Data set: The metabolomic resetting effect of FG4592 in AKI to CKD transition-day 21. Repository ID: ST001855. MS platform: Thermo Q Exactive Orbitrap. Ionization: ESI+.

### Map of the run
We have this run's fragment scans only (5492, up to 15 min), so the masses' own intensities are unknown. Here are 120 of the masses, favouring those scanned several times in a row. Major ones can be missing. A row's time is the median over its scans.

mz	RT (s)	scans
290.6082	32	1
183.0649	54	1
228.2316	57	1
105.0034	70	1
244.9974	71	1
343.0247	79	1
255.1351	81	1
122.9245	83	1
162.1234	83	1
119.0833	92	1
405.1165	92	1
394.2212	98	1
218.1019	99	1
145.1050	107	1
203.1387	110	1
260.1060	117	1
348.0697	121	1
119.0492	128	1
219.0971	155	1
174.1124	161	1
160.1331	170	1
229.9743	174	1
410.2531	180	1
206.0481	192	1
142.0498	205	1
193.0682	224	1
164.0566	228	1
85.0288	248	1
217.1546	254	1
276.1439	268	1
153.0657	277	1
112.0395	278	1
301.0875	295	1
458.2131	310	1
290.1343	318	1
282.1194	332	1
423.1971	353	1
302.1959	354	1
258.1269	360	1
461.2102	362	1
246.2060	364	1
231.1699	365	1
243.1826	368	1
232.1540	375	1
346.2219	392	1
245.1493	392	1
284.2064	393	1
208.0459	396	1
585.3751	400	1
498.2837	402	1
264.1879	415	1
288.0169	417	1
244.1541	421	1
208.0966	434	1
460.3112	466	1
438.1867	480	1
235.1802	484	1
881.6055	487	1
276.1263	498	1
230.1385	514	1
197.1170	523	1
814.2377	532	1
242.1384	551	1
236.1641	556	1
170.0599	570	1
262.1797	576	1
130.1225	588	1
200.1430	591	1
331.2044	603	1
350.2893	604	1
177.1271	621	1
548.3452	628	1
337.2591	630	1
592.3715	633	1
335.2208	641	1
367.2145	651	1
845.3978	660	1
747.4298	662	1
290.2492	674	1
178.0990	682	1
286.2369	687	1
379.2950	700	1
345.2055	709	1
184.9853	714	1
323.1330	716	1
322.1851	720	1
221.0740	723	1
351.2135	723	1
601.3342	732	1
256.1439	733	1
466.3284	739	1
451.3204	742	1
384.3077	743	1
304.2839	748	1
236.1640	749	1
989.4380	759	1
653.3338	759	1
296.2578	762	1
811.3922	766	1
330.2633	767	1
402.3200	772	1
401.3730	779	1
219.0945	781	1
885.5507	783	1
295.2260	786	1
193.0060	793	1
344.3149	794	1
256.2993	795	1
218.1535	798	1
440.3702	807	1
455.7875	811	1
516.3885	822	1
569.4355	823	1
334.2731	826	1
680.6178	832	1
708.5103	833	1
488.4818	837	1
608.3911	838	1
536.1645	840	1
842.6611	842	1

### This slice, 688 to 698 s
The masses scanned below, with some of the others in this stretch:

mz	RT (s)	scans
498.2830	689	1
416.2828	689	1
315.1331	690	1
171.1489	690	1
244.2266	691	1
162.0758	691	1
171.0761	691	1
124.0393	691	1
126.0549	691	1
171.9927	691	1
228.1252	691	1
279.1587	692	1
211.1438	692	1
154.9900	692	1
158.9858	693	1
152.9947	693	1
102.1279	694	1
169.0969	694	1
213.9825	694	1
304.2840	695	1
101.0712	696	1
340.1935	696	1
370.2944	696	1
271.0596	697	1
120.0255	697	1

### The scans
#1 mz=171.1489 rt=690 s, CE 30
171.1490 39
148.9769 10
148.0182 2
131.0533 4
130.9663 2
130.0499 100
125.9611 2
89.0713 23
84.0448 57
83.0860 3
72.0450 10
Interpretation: Best ion formula, uncertain: C9H19N2O+.

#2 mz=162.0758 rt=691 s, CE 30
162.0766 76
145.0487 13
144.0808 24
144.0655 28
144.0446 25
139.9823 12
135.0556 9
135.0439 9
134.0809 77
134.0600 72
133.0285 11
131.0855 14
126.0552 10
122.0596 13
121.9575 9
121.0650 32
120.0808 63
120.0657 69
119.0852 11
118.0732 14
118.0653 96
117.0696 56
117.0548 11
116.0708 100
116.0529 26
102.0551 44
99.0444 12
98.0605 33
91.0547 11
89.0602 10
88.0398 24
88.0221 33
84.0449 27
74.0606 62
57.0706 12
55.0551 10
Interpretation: Likely formula C6H11NO4 ([M+H]+, ion C6H12NO4+). The spectrum may be mixed.

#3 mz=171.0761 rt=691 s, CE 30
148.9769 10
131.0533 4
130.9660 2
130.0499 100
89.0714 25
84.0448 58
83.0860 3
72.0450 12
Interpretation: Tentatively Aceglutamide, CC(=O)NC(CCC(N)=O)C(=O)O (C7H12N2O4, [M+H-H2O]+). The spectrum may be mixed.
Structure candidates for C7H12N2O4 [M+H-H2O]+, most likely first:
Aceglutamide, CC(=O)NC(CCC(N)=O)C(=O)O: 55%
other: 45%
Annotated peaks:
130.0499 = C5H8NO3+ (loss of C2H3N)
89.0714 = C3H9N2O+ (loss of C4H2O2)
84.0448 = C4H6NO+ (loss of C3H5NO2)
72.0450 = C3H6NO+ (loss of C4H5NO2)

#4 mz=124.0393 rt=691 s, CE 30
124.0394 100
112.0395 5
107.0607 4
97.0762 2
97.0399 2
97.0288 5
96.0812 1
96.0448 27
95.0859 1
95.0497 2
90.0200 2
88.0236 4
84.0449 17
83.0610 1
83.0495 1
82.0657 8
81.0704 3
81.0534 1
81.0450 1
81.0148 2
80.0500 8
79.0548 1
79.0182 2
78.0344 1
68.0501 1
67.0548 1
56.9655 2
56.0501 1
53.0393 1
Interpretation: The ion is C6H6NO2+.
Annotated peaks:
124.0394 = C6H6NO2+ precursor
97.0288 = C5H5O2+ (loss of HCN)
96.0448 = C5H6NO+ (loss of CO)
80.0500 = C5H6N+ (loss of CO2)
79.0182 = C5H3O+ (loss of CH3NO)
68.0501 = C4H6N+ (loss of C2O2)

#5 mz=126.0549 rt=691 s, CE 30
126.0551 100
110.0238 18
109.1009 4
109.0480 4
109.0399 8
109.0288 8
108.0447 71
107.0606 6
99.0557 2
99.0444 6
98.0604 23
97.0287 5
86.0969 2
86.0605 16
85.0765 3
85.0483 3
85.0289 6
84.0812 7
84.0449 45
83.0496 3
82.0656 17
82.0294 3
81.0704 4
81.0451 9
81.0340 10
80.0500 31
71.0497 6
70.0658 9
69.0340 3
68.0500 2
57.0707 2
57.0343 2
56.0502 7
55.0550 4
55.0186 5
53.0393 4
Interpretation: Likely formula C6H7NO2 ([M+H]+, ion C6H8NO2+).
Annotated peaks:
126.0551 = C6H8NO2+ precursor
110.0238 = C5H4NO2+ (loss of CH4)
109.0288 = C6H5O2+ (loss of NH3)
108.0447 = C6H6NO+ (loss of H2O)
99.0444 = C5H7O2+ (loss of HCN)
98.0604 = C5H8NO+ (loss of CO)
97.0287 = C5H5O2+ (loss of CH3N)
85.0289 = C4H5O2+ (loss of C2H3N)
84.0449 = C4H6NO+ (loss of C2H2O)
82.0656 = C5H8N+ (loss of CO2)
82.0294 = C4H4NO+ (loss of C2H4O)
81.0340 = C5H5O+ (loss of CH3NO)
80.0500 = C5H6N+ (loss of CH2O2)
71.0497 = C4H7O+ (loss of C2HNO)
70.0658 = C4H8N+ (loss of C2O2)
56.0502 = C3H6N+ (loss of C3H2O2)
55.0550 = C4H7+ (loss of C2HNO2)
55.0186 = C3H3O+ (loss of C3H5NO)
53.0393 = C4H5+ (loss of C2H3NO2)

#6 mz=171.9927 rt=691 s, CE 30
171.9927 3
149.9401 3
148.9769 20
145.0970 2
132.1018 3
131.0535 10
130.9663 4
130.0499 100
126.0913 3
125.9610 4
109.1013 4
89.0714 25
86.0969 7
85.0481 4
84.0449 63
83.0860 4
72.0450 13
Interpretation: Unknown. The spectrum may be mixed.

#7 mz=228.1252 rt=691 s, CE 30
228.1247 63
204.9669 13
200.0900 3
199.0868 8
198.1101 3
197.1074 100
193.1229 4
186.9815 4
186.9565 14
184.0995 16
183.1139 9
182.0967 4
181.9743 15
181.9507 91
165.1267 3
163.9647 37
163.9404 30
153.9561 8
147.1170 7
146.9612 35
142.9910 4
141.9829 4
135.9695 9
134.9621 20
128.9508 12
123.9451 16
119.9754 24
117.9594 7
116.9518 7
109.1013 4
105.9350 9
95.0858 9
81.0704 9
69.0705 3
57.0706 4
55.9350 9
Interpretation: Low-mass fragments fit 147.1170 C11H15+, 95.0858 C7H11+, 81.0704 C6H9+.

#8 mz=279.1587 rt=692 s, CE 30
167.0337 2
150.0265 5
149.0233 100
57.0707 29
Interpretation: [M+H]+ of C16H22O4; a weak lead is Dibutyl phthalate, CCCCOC(=O)c1ccccc1C(=O)OCCCC or something close to it. Likely class: Benzene and substituted derivatives.
Annotated peaks:
149.0233 = C8H5O3+ (loss of C8H18O)
57.0707 = C4H9+

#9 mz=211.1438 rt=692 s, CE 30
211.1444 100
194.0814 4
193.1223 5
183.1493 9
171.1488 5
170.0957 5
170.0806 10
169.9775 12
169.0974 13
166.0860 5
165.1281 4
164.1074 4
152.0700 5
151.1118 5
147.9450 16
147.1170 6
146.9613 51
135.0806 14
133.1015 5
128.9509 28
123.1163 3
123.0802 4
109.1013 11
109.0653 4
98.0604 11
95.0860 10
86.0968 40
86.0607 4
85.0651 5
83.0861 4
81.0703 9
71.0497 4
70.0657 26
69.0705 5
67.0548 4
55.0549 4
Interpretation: Best ion formula, uncertain: C11H19N2O2+. Likely class: Carboxylic acids and derivatives. The spectrum may be mixed.
Annotated peaks:
211.1444 = C11H19N2O2+ precursor
183.1493 = C10H19N2O+ (loss of CO)
169.0974 = C8H13N2O2+ (loss of C3H6)
166.0860 = C9H12NO2+ (loss of C2H7N)
164.1074 = C10H14NO+ (loss of CH5NO)
152.0700 = C8H10NO2+ (loss of C3H9N)
151.1118 = C10H15O+ (loss of CH4N2O)
135.0806 = C9H11O+ (loss of C2H8N2O)
133.1015 = C10H13+ (loss of CH6N2O2)
123.1163 = C9H15+ (loss of C2H4N2O2)
123.0802 = C8H11O+ (loss of C3H8N2O)
109.1013 = C8H13+ (loss of C3H6N2O2)
109.0653 = C7H9O+ (loss of C4H10N2O)
98.0604 = C5H8NO+ (loss of C6H11NO)
95.0860 = C7H11+ (loss of C4H8N2O2)
86.0968 = C5H12N+ (loss of C6H7NO2)
86.0607 = C4H8NO+ (loss of C7H11NO)
85.0651 = C5H9O+ (loss of C6H10N2O)
83.0861 = C6H11+ (loss of C5H8N2O2)
81.0703 = C6H9+ (loss of C5H10N2O2)
71.0497 = C4H7O+ (loss of C7H12N2O)
70.0657 = C4H8N+ (loss of C7H11NO2)
69.0705 = C5H9+ (loss of C6H10N2O2)
67.0548 = C5H7+ (loss of C6H12N2O2)
55.0549 = C4H7+ (loss of C7H12N2O2)

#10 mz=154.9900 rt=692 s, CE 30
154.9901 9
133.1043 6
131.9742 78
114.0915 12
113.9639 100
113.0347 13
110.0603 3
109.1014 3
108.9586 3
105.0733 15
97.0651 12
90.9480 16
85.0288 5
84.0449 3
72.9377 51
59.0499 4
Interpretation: Reads as inorganic or metal-containing ion.

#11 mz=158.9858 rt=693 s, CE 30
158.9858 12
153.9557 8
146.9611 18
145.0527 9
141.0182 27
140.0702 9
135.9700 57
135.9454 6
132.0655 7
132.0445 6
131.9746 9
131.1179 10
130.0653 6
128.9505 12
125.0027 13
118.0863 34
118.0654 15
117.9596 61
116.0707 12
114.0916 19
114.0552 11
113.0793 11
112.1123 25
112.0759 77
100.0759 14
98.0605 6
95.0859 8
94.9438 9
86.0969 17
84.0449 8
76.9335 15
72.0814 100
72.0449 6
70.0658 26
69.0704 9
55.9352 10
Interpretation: No annotation.

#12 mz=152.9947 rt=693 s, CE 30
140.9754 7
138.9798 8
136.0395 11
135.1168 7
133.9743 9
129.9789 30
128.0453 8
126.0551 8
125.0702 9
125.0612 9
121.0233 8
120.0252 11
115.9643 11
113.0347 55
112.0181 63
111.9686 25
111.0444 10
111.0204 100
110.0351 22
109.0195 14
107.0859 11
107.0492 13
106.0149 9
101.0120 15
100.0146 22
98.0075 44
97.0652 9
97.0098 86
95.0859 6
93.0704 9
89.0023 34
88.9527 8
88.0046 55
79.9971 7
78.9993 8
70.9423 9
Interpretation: No confident match or formula. The spectrum may be mixed.

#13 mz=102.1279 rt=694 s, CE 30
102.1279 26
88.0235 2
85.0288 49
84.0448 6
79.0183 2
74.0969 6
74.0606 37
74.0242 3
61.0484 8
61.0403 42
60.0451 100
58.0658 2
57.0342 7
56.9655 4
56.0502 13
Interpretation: Best ion formula, uncertain: C6H16N+. This spectrum alone may not be enough to confirm it. The spectrum may be mixed.

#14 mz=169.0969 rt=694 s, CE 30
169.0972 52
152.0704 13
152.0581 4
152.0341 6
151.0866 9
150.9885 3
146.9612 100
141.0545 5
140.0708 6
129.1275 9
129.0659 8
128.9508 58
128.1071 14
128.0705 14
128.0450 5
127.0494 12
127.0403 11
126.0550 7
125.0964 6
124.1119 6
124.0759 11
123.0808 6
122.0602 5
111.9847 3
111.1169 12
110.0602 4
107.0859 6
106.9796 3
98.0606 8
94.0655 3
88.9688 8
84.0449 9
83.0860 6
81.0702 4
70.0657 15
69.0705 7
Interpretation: Best ion formula, uncertain: C8H13N2O2+. The spectrum may be mixed.

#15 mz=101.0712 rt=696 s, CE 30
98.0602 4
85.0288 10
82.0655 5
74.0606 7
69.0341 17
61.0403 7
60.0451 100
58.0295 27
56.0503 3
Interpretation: The ion is C4H9N2O+.
Annotated peaks:
74.0606 = C3H8NO+ (loss of HCN)
60.0451 = C2H6NO+ (loss of C2H3N)
58.0295 = C2H4NO+ (loss of C2H5N)

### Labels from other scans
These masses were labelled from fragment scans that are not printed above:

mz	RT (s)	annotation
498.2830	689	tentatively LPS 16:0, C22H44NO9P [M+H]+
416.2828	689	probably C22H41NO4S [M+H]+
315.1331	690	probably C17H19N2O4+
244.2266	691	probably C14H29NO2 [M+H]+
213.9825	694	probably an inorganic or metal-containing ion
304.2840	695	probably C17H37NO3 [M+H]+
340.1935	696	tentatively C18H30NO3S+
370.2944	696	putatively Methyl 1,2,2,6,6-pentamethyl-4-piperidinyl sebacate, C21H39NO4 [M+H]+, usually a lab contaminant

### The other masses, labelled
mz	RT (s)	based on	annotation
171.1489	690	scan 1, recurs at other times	tentatively C9H19N2O+ (perhaps background, or a peak's tail)
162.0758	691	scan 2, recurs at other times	probably C6H11NO4 [M+H]+ (the spectrum may be mixed) (perhaps background, or a peak's tail)
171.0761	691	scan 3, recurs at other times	tentatively Aceglutamide, C7H12N2O4 [M+H-H2O]+ (the spectrum may be mixed) (perhaps background, or a peak's tail)
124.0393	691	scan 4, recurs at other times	C6H6NO2+ (perhaps background, or a peak's tail)
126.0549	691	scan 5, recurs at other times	probably C6H7NO2 [M+H]+ (perhaps background, or a peak's tail)
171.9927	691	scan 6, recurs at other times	unknown (perhaps background, or a peak's tail)
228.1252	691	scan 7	unknown
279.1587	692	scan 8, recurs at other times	tentatively Dibutyl phthalate or an isomer, C16H22O4 [M+H]+, usually a lab contaminant (perhaps background, or a peak's tail)
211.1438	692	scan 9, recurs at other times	tentatively C11H19N2O2+ (the spectrum may be mixed) (perhaps background, or a peak's tail)
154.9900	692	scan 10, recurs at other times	probably an inorganic or metal-containing ion (perhaps background, or a peak's tail)
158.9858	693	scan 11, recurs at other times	unknown (perhaps background, or a peak's tail)
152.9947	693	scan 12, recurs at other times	unknown (perhaps background, or a peak's tail)
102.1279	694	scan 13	tentatively C6H16N+ (the spectrum may be mixed)
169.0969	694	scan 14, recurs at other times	tentatively C8H13N2O2+ (the spectrum may be mixed) (perhaps background, or a peak's tail)
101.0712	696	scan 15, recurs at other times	C4H9N2O+ (perhaps background, or a peak's tail)
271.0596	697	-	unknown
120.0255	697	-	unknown